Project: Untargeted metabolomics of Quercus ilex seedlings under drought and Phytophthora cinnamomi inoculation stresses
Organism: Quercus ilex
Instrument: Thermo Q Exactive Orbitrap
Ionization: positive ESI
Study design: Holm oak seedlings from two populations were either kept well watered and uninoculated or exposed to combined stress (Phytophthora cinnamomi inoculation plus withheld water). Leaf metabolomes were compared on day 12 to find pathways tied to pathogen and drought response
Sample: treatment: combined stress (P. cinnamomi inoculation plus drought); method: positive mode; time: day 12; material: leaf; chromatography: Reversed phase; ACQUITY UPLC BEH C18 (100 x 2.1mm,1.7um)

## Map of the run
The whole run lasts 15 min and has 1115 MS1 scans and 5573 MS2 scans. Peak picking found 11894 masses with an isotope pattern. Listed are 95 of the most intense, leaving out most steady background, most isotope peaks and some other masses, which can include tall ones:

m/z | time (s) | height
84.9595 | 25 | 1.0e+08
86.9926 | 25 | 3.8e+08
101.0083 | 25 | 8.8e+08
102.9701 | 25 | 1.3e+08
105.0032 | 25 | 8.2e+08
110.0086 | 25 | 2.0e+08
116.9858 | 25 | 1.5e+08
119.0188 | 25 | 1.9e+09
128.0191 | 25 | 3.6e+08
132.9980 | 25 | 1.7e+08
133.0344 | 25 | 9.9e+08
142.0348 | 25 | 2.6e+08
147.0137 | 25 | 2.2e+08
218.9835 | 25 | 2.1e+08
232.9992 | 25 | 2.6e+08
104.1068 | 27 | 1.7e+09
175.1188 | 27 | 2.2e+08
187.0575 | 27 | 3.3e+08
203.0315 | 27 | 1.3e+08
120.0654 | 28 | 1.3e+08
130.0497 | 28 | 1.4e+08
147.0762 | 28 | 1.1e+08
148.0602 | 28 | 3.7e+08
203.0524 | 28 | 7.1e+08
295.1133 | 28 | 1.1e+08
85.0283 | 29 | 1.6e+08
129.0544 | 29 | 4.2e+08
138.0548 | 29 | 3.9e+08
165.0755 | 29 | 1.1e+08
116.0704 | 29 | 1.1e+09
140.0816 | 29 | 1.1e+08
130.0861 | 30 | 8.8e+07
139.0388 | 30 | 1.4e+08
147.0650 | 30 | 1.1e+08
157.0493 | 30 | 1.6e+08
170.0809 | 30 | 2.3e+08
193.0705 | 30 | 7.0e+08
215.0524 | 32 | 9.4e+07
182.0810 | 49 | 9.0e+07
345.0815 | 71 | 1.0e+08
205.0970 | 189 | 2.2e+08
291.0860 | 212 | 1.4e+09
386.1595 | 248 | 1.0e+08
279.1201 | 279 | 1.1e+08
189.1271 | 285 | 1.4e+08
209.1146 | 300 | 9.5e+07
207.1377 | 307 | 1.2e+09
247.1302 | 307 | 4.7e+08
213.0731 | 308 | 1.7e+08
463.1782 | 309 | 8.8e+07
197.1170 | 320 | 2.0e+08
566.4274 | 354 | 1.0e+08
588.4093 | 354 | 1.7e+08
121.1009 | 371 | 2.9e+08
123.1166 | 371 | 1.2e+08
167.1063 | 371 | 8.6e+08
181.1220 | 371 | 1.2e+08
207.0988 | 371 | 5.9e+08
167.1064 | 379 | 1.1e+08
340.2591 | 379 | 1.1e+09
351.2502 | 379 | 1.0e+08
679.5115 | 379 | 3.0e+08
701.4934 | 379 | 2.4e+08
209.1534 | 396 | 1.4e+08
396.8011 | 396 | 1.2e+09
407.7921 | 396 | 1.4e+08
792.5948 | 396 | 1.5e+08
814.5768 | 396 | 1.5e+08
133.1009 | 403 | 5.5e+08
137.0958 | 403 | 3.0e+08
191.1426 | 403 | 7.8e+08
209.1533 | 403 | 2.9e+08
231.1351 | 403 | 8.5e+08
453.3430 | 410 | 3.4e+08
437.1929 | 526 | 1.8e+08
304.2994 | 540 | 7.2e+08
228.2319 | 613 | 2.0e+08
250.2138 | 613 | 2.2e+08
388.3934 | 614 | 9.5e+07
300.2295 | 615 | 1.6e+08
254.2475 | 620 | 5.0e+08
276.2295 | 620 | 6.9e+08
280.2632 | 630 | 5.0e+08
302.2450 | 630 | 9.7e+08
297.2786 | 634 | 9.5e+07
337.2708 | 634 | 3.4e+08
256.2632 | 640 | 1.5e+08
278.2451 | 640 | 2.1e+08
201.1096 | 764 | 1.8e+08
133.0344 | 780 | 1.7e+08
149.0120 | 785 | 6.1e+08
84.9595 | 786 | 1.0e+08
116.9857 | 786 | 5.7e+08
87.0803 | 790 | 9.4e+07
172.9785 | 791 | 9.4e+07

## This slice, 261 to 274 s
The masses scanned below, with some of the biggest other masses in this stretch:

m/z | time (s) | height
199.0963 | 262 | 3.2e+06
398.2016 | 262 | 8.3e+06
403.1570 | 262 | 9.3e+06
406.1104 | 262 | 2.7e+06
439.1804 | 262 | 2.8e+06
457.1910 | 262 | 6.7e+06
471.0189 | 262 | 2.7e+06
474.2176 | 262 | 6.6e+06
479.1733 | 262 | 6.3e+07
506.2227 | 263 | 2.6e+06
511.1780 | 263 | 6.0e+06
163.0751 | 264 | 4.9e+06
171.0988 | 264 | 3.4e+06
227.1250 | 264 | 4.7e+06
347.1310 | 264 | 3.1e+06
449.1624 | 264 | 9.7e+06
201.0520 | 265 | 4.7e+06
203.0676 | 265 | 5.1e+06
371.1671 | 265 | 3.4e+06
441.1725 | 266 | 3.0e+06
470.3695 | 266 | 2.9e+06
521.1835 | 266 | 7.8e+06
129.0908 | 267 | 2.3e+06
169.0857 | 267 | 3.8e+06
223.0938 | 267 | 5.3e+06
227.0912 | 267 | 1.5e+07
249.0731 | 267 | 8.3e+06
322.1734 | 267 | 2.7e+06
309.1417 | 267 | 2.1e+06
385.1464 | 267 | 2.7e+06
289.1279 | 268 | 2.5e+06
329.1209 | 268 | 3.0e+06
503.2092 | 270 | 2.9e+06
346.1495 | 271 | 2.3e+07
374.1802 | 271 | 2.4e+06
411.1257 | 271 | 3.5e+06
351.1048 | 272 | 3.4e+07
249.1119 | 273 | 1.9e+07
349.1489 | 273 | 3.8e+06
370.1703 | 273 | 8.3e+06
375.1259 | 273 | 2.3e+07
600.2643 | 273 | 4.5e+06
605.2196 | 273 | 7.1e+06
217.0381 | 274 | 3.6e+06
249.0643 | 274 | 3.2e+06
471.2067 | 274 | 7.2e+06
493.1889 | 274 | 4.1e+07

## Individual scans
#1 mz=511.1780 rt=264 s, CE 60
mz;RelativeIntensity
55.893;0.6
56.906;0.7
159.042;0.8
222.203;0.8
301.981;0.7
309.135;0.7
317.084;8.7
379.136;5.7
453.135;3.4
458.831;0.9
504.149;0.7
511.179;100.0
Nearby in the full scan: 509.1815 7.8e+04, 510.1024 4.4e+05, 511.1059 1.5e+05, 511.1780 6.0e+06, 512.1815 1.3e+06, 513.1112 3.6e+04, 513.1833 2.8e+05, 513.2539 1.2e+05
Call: Likely formula C22H32O12 ([M+Na]+, ion C22H32NaO12+). Confidence 0.97. Likely class: Organooxygen compounds.
Assigned peaks: 511.179 = C22H32NaO12+ precursor | 453.135 = C19H26NaO11+ (loss of C3H6O) | 379.136 = C17H24NaO8+ | 317.084 = C11H18NaO9+ | 159.042 = C8H8NaO2+

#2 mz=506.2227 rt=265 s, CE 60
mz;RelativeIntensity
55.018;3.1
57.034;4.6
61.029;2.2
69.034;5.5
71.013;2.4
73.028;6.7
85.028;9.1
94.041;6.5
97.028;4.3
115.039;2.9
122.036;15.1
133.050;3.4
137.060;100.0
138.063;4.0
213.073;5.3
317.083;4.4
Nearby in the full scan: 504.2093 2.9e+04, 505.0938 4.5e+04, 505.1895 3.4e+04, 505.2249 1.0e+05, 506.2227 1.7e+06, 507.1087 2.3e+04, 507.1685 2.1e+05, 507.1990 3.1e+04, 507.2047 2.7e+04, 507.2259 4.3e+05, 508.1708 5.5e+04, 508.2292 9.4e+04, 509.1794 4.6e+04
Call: Elutes with scan 1, and together they fit one molecule, C22H32O12, as [M+Na]+ there and [M+NH4]+ here. The ion is then C22H36NO12+.
Assigned peaks: 137.060 = C8H9O2+ | 122.036 = C7H6O2+• | 97.028 = C5H5O2+ | 85.028 = C4H5O2+ | 73.028 = C3H5O2+ | 69.034 = C4H5O+ | 57.034 = C3H5O+

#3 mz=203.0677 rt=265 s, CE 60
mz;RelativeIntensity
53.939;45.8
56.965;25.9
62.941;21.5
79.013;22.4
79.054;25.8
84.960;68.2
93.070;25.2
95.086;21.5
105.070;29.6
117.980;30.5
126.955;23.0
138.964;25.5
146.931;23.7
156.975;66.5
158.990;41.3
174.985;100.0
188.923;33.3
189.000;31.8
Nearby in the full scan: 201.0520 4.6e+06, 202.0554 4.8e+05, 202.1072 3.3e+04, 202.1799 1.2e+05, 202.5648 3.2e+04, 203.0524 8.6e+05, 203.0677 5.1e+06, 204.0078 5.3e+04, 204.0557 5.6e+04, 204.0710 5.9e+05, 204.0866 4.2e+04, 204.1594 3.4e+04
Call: By mass alone: 105.070 C8H9+, 95.086 C7H11+, 93.070 C7H9+, 79.054 C6H7+.

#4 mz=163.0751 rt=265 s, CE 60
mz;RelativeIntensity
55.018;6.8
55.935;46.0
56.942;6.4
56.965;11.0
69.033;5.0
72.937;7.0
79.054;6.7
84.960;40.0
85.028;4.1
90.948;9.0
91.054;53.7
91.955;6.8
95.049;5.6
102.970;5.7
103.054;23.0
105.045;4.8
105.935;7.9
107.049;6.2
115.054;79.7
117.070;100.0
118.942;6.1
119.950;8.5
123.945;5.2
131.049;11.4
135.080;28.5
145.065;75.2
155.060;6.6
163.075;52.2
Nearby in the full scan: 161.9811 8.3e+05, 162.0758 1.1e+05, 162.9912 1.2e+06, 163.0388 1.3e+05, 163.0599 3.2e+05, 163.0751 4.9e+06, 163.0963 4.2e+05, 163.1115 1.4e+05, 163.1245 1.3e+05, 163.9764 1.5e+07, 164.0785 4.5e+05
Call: Ion formula C10H11O2+; adduct and structure open. Confidence 1.00.
Assigned peaks: 163.075 = C10H11O2+ precursor | 145.065 = C10H9O+ (loss of H2O) | 135.080 = C9H11O+ (loss of CO) | 131.049 = C9H7O+ (loss of CH4O) | 117.070 = C9H9+ (loss of CH2O2) | 115.054 = C9H7+ (loss of CH4O2) | 107.049 = C7H7O+ (loss of C3H4O) | 103.054 = C8H7+ (loss of C2H4O2) | 95.049 = C6H7O+ (loss of C4H4O) | 91.054 = C7H7+ (loss of C3H4O2) | 85.028 = C4H5O2+ (loss of C6H6) | 79.054 = C6H7+ (loss of C4H4O2) | 69.033 = C4H5O+ (loss of C6H6O) | 55.018 = C3H3O+

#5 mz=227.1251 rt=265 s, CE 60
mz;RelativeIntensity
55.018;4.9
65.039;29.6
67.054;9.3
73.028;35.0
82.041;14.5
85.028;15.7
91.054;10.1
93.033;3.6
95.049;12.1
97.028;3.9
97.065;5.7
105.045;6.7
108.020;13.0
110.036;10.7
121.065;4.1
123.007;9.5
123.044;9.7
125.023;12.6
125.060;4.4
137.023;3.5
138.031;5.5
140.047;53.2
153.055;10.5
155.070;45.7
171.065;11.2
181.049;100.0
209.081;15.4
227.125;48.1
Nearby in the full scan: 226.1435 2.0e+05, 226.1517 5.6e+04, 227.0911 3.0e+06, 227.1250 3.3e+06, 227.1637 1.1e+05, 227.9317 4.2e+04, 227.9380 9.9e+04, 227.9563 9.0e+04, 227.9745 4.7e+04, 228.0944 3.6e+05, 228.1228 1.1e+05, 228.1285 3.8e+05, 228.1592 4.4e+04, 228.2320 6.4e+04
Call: Best ion formula, uncertain: C10H20NaO4+. This scan alone may not settle the call.

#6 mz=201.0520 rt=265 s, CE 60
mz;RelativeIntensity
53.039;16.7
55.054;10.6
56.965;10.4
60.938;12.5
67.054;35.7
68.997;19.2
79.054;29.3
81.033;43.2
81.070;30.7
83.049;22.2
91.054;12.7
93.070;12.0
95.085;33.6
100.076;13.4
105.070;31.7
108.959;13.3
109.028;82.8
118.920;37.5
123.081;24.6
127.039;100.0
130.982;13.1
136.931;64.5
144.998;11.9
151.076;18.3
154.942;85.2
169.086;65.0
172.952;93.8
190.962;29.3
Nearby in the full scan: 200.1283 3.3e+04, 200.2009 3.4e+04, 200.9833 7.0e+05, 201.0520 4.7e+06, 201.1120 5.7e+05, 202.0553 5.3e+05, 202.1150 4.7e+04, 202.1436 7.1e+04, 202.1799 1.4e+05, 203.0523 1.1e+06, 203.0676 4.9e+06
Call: Ion formula C10H10NaO3+; adduct and structure open. Another ion of the same compound would help confirm this. Much of the strong signal is not assigned to this ion.

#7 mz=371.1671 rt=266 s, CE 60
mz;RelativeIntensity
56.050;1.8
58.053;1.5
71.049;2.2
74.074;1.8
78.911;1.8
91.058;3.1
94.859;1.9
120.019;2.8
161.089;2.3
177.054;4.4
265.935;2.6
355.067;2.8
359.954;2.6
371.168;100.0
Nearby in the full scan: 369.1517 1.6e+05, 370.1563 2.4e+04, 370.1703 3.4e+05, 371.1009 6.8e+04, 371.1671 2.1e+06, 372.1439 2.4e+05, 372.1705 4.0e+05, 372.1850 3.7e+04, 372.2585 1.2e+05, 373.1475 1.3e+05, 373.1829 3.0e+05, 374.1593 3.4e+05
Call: Best ion formula, uncertain: C16H28NaO8+. This scan alone may not settle the call.

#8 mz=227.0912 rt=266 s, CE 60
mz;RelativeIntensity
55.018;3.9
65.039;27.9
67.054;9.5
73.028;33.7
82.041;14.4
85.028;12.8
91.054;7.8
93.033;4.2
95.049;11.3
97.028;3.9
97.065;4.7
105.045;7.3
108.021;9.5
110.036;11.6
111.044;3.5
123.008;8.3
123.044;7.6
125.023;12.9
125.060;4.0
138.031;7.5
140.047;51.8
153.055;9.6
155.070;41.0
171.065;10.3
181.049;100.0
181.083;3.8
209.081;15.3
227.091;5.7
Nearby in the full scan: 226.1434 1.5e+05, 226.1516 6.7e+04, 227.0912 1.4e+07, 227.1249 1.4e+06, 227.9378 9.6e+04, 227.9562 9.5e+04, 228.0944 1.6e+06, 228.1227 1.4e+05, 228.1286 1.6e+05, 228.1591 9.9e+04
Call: [M+H]+ of C11H14O5; best candidate, uncertain: COc1cc(C(=O)CCO)cc(OC)c1O. Confidence 0.57. Likely class: Organooxygen compounds.
Structure candidates for C11H14O5 [M+H]+, most likely first: COc1cc(C(=O)CCO)cc(OC)c1O 0.57 | something else 0.43
Assigned peaks: 227.091 = C11H15O5+ precursor | 209.081 = C11H13O4+ (loss of H2O) | 181.049 = C9H9O4+ (loss of C2H6O) | 171.065 = C8H11O4+ (loss of C3H4O) | 155.070 = C8H11O3+ (loss of C3H4O2) | 153.055 = C8H9O3+ (loss of C3H6O2) | 140.047 = C7H8O3+• | 125.060 = C7H9O2+ | 125.023 = C6H5O3+ | 123.044 = C7H7O2+ | 110.036 = C6H6O2+• | 97.065 = C6H9O+ | 95.049 = C6H7O+ | 93.033 = C6H5O+ | 91.054 = C7H7+ | 85.028 = C4H5O2+ | 73.028 = C3H5O2+ | 67.054 = C5H7+ | 65.039 = C5H5+

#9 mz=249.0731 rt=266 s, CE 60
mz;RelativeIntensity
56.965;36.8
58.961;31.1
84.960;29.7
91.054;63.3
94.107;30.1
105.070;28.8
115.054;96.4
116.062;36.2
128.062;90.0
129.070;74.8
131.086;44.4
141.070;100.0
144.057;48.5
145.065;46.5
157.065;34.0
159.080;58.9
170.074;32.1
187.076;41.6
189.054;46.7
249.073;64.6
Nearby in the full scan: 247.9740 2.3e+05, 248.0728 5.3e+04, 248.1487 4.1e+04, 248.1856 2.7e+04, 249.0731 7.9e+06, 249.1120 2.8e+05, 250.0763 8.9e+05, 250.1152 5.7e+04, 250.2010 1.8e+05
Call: Elutes with scan 8, and the two masses fit one molecule, C11H14O5, as [M+H]+ there and [M+Na]+ here. So this ion is probably C11H14NaO5+.
Assigned peaks: 249.073 = C11H14NaO5+ precursor | 189.054 = C11H9O3+ | 157.065 = C11H9O+ | 145.065 = C10H9O+ | 144.057 = C10H8O+• | 131.086 = C10H11+ | 129.070 = C10H9+ | 128.062 = C10H8+• | 116.062 = C9H8+• | 115.054 = C9H7+ | 105.070 = C8H9+ | 91.054 = C7H7+

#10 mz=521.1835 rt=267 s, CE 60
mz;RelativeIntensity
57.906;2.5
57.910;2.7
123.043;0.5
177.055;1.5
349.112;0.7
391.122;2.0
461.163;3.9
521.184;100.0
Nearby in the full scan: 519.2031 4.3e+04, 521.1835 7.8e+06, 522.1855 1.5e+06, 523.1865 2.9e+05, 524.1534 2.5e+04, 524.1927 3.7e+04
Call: Likely formula C20H34O14 ([M+Na]+, ion C20H34NaO14+). Confidence 0.93.
Assigned peaks: 521.184 = C20H34NaO14+ precursor | 461.163 = C18H30NaO12+ (loss of C2H4O2) | 391.122 = C14H24NaO11+ | 349.112 = C14H21O10+ | 177.055 = C10H9O3+ | 123.043 = C7H7O2+

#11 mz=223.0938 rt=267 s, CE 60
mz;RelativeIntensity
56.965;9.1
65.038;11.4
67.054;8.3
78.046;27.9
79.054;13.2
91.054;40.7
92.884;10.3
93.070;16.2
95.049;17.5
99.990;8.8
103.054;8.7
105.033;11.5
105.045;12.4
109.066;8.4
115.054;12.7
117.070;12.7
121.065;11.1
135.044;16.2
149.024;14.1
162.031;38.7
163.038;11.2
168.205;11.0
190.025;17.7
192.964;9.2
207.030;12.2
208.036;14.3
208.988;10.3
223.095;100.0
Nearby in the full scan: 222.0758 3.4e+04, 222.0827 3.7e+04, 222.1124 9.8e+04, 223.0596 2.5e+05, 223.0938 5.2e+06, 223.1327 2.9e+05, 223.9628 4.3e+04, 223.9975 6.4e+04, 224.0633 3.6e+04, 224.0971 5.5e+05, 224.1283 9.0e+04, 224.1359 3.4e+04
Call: Likely formula C10H16O4 ([M+Na]+, ion C10H16NaO4+). This scan alone may not settle the call. Confidence 0.77.
Assigned peaks: 223.095 = C10H16NaO4+ precursor | 135.044 = C8H7O2+ | 121.065 = C8H9O+ | 117.070 = C9H9+ | 115.054 = C9H7+ | 109.066 = C7H9O+ | 105.033 = C7H5O+ | 103.054 = C8H7+ | 95.049 = C6H7O+ | 93.070 = C7H9+ | 91.054 = C7H7+ | 79.054 = C6H7+ | 78.046 = C6H6+• | 67.054 = C5H7+ | 65.038 = C5H5+

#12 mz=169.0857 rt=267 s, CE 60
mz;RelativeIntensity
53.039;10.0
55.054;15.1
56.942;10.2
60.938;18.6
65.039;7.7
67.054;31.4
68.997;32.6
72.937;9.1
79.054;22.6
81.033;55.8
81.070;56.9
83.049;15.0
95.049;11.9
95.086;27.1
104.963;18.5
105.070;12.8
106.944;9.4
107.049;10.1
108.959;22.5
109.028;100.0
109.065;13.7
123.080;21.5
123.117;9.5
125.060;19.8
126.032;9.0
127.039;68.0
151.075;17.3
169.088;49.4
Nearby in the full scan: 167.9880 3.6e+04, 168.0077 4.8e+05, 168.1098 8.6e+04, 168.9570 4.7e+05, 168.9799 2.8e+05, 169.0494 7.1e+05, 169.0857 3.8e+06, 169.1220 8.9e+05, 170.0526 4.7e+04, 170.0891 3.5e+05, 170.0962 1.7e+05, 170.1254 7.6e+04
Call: Ion formula C9H13O3+; adduct and structure open. Confidence 1.00.
Assigned peaks: 169.088 = C9H13O3+ precursor | 151.075 = C9H11O2+ (loss of H2O) | 127.039 = C6H7O3+ (loss of C3H6) | 125.060 = C7H9O2+ (loss of C2H4O) | 123.080 = C8H11O+ (loss of CH2O2) | 109.065 = C7H9O+ (loss of C2H4O2) | 109.028 = C6H5O2+ (loss of C3H8O) | 107.049 = C7H7O+ (loss of C2H6O2) | 105.070 = C8H9+ (loss of CH2O2 + H2O) | 95.086 = C7H11+ (loss of C2H2O3) | 95.049 = C6H7O+ (loss of C3H6O2) | 83.049 = C5H7O+ (loss of C4H6O2) | 81.070 = C6H9+ (loss of C3H4O3) | 81.033 = C5H5O+ (loss of C4H8O2) | 79.054 = C6H7+ (loss of C3H6O3) | 68.997 = C3HO2+ | 67.054 = C5H7+ | 65.039 = C5H5+ | 55.054 = C4H7+ | 53.039 = C4H5+

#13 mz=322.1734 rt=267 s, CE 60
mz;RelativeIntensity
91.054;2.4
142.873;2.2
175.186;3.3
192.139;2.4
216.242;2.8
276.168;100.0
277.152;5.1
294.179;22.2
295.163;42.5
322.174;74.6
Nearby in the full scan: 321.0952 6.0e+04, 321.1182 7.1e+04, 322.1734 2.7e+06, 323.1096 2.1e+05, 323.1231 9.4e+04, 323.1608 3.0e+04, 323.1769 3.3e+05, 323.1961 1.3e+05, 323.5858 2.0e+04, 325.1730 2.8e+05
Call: Likely formula C14H25N3O4 ([M+Na]+, ion C14H25N3NaO4+). Confidence 0.70.
Assigned peaks: 322.174 = C14H25N3NaO4+ precursor | 295.163 = C13H24N2NaO4+ (loss of HCN) | 294.179 = C13H25N3NaO3+ (loss of CO) | 277.152 = C13H22N2NaO3+ (loss of CH3NO) | 276.168 = C13H23N3NaO2+ (loss of CH2O2)

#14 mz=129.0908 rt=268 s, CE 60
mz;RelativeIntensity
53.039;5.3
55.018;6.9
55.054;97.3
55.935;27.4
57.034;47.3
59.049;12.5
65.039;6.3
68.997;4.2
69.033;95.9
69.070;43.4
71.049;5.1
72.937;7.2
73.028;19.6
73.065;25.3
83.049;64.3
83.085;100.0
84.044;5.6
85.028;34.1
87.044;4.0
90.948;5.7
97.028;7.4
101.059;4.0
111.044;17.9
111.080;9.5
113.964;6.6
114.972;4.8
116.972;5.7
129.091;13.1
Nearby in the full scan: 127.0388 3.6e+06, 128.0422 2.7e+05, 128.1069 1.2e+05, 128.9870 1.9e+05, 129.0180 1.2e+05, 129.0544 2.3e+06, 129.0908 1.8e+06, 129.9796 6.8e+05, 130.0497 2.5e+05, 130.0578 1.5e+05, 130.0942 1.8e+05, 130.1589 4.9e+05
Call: Likely formula C7H12O2 ([M+H]+, ion C7H13O2+). Confidence 0.94.
Assigned peaks: 129.091 = C7H13O2+ precursor | 111.080 = C7H11O+ (loss of H2O) | 85.028 = C4H5O2+ (loss of C3H8) | 83.085 = C6H11+ (loss of CH2O2) | 83.049 = C5H7O+ (loss of C2H6O) | 73.065 = C4H9O+ (loss of C3H4O) | 73.028 = C3H5O2+ (loss of C4H8) | 71.049 = C4H7O+ (loss of C3H6O) | 69.070 = C5H9+ (loss of C2H4O2) | 69.033 = C4H5O+ (loss of C3H8O) | 65.039 = C5H5+ | 59.049 = C3H7O+ (loss of C4H6O) | 57.034 = C3H5O+ (loss of C4H8O) | 55.054 = C4H7+ (loss of C3H6O2) | 55.018 = C3H3O+ (loss of C4H10O) | 53.039 = C4H5+ (loss of C3H8O2)

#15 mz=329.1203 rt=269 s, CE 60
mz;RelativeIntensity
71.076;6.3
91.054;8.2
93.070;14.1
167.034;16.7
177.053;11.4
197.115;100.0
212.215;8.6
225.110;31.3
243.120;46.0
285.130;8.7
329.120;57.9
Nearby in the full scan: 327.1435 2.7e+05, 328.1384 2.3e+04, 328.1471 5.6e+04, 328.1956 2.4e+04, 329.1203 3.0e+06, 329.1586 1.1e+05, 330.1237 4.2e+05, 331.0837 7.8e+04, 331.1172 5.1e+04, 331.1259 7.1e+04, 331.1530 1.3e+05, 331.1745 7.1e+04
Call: Likely formula C13H22O8 ([M+Na]+, ion C13H22NaO8+). Confidence 0.96.
Assigned peaks: 329.120 = C13H22NaO8+ precursor | 285.130 = C12H22NaO6+ (loss of CO2) | 243.120 = C10H20NaO5+ (loss of C3H2O3) | 225.110 = C10H18NaO4+ | 197.115 = C9H18NaO3+ | 167.034 = C8H7O4+ | 93.070 = C7H9+ | 91.054 = C7H7+

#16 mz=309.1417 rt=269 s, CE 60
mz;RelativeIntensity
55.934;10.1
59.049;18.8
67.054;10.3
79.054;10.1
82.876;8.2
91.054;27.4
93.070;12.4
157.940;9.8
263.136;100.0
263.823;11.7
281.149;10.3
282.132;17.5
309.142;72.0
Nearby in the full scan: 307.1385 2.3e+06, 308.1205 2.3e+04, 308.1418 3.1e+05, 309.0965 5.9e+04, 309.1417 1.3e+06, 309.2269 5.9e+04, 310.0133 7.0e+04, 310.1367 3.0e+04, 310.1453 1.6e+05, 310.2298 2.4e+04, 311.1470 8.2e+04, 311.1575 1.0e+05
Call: Mass differences fit HCN to 282.132, CH2O2 to 263.136. By mass alone: 93.070 C7H9+, 91.054 C7H7+, 79.054 C6H7+, 67.054 C5H7+, 59.049 C3H7O+. Formula candidates: C13H22N2NaO5+ 0.25.

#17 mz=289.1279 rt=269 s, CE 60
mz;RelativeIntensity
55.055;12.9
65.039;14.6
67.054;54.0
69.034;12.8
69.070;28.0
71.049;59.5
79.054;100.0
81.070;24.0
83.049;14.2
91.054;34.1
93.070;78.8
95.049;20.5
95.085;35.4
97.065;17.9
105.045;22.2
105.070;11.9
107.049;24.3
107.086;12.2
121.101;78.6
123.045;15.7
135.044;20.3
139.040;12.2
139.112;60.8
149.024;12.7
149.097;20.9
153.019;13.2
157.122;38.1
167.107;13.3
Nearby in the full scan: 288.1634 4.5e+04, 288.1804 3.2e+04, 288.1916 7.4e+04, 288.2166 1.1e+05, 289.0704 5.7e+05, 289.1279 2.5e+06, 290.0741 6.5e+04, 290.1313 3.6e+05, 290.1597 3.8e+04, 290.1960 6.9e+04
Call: Likely formula C13H20O7 ([M+H]+, ion C13H21O7+). Confidence 0.94.
Assigned peaks: 167.107 = C10H15O2+ | 157.122 = C9H17O2+ | 153.019 = C7H5O4+ | 149.097 = C10H13O+ | 139.112 = C9H15O+ | 139.040 = C7H7O3+ | 135.044 = C8H7O2+ | 123.045 = C7H7O2+ | 121.101 = C9H13+ | 107.086 = C8H11+ | 107.049 = C7H7O+ | 105.070 = C8H9+ | 97.065 = C6H9O+ | 95.085 = C7H11+ | 95.049 = C6H7O+ | 93.070 = C7H9+ | 91.054 = C7H7+ | 83.049 = C5H7O+ | 81.070 = C6H9+ | 79.054 = C6H7+ | 71.049 = C4H7O+ | 69.070 = C5H9+ | 69.034 = C4H5O+ | 67.054 = C5H7+ | 65.039 = C5H5+ | 55.055 = C4H7+

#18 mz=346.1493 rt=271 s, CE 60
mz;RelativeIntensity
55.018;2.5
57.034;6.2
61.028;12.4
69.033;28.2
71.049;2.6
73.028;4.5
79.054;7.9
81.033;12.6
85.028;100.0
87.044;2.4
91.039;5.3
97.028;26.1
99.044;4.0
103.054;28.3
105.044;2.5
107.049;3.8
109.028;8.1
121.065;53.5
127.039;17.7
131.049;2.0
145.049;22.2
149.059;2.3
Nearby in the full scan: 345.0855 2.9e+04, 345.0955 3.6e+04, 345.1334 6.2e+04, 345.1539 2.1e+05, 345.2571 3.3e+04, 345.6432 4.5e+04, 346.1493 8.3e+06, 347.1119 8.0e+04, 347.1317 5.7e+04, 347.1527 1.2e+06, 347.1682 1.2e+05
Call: Likely formula C15H20O8 ([M+NH4]+, ion C15H24NO8+). Confidence 1.00.
Structure candidates for C15H20O8 [M+NH4]+, most likely first: 3-phenyllactyl-glucose, O=C(OC1OC(CO)C(O)C(O)C1O)C(O)Cc1ccccc1 0.14 | O=C(O)C(Cc1ccccc1)OC1OC(CO)C(O)C(O)C1O (in silico) 0.06 | O=C(O)C(COC1OC(CO)C(O)C(O)C1O)c1ccccc1 0.03 | something else 0.77
Assigned peaks: 145.049 = C6H9O4+ | 127.039 = C6H7O3+ | 121.065 = C8H9O+ | 109.028 = C6H5O2+ | 103.054 = C8H7+ | 99.044 = C5H7O2+ | 97.028 = C5H5O2+ | 91.039 = C3H7O3+ | 85.028 = C4H5O2+ | 81.033 = C5H5O+ | 79.054 = C6H7+ | 73.028 = C3H5O2+ | 69.033 = C4H5O+ | 61.028 = C2H5O2+ | 57.034 = C3H5O+

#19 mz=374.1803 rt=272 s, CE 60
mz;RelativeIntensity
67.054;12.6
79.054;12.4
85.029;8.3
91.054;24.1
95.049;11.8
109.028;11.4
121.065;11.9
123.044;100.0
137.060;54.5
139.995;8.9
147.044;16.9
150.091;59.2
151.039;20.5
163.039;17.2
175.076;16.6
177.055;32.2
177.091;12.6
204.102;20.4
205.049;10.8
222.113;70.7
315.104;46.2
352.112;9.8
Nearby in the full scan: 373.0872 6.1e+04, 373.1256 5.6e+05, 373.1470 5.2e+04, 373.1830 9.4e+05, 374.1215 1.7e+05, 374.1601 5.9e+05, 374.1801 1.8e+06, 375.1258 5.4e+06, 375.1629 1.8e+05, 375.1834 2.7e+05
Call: By mass alone: 150.091 C9H12NO+, 123.044 C7H7O2+, 121.065 C8H9O+, 109.028 C6H5O2+, 95.049 C6H7O+, 91.054 C7H7+, 85.029 C4H5O2+, 79.054 C6H7+, 67.054 C5H7+.

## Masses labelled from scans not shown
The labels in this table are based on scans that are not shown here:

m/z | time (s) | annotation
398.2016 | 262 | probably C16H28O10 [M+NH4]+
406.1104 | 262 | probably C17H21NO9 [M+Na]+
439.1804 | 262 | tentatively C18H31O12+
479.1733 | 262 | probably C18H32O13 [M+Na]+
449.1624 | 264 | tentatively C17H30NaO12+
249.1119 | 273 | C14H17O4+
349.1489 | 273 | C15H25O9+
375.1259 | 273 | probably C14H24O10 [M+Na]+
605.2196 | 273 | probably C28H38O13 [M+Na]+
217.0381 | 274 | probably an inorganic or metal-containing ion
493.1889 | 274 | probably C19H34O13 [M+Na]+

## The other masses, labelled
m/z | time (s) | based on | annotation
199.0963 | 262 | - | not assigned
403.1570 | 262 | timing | probably [M+Na]+ of the molecule that gives 398.2016 (C16H28O10)
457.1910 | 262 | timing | probably [M+H]+ of the molecule that gives 479.1733 (C18H32O13)
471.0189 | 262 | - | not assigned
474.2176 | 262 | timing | probably [M+NH4]+ of the molecule that gives 479.1733 (C18H32O13)
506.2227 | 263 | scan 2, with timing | probably [M+NH4]+ of the molecule that gives 511.1780 (C22H32O12)
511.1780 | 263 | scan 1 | probably C22H32O12 [M+Na]+
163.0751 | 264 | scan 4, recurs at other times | C10H11O2+ (perhaps background, or a peak's tail)
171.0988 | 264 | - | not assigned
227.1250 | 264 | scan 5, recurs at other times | tentatively C10H20NaO4+ (perhaps background, or a peak's tail)
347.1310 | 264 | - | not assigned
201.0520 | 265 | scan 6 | probably C10H10NaO3+ (the spectrum may be mixed)
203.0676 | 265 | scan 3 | not assigned
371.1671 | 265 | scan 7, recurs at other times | tentatively C16H28NaO8+ (perhaps background, or a peak's tail)
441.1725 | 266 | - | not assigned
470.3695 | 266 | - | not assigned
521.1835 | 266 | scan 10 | probably C20H34O14 [M+Na]+
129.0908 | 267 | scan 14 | probably C7H12O2 [M+H]+
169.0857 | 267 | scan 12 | C9H13O3+
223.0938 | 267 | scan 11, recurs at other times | probably C10H16O4 [M+Na]+ (perhaps background, or a peak's tail)
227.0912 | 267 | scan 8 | tentatively COc1cc(C(=O)CCO)cc(OC)c1O, C11H14O5 [M+H]+
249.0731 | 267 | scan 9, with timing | probably [M+Na]+ of the molecule that gives 227.0912 (tentatively COc1cc(C(=O)CCO)cc(OC)c1O)
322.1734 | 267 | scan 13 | probably C14H25N3O4 [M+Na]+
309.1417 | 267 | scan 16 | not assigned
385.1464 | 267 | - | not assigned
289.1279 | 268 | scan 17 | probably C13H20O7 [M+H]+
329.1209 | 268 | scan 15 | probably C13H22O8 [M+Na]+
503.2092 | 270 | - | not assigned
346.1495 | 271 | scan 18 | probably C15H20O8 [M+NH4]+
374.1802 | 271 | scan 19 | not assigned
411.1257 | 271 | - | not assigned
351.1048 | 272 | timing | probably [M+Na]+ of the molecule that gives 346.1495 (C15H20O8)
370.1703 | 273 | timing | probably [M+NH4]+ of the molecule that gives 375.1259 (C14H24O10)
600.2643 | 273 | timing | probably [M+NH4]+ of the molecule that gives 605.2196 (C28H38O13)
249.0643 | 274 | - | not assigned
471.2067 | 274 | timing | probably [M+H]+ of the molecule that gives 493.1889 (C19H34O13)

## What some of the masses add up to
- At 262 s, 3 masses probably come from one molecule, C18H32O13: 479.1733 [M+Na]+, 457.1910 [M+H]+ and 474.2176 [M+NH4]+.
- At 262 s, 2 masses probably come from one molecule, C16H28O10: 398.2016 [M+NH4]+ and 403.1570 [M+Na]+.
- At 263 s, 2 masses probably come from one molecule, C22H32O12: 511.1780 [M+Na]+ and 506.2227 [M+NH4]+.
- At 267 s, 2 masses probably come from one molecule, tentatively COc1cc(C(=O)CCO)cc(OC)c1O (C11H14O5): 227.0912 [M+H]+ and 249.0731 [M+Na]+.
- At 271 s, 2 masses probably come from one molecule, C15H20O8: 346.1495 [M+NH4]+ and 351.1048 [M+Na]+.
- At 273 s, 2 masses probably come from one molecule, C14H24O10: 375.1259 [M+Na]+ and 370.1703 [M+NH4]+.
- At 273 s, 2 masses probably come from one molecule, C28H38O13: 605.2196 [M+Na]+ and 600.2643 [M+NH4]+.
- At 274 s, 2 masses probably come from one molecule, C19H34O13: 493.1889 [M+Na]+ and 471.2067 [M+H]+.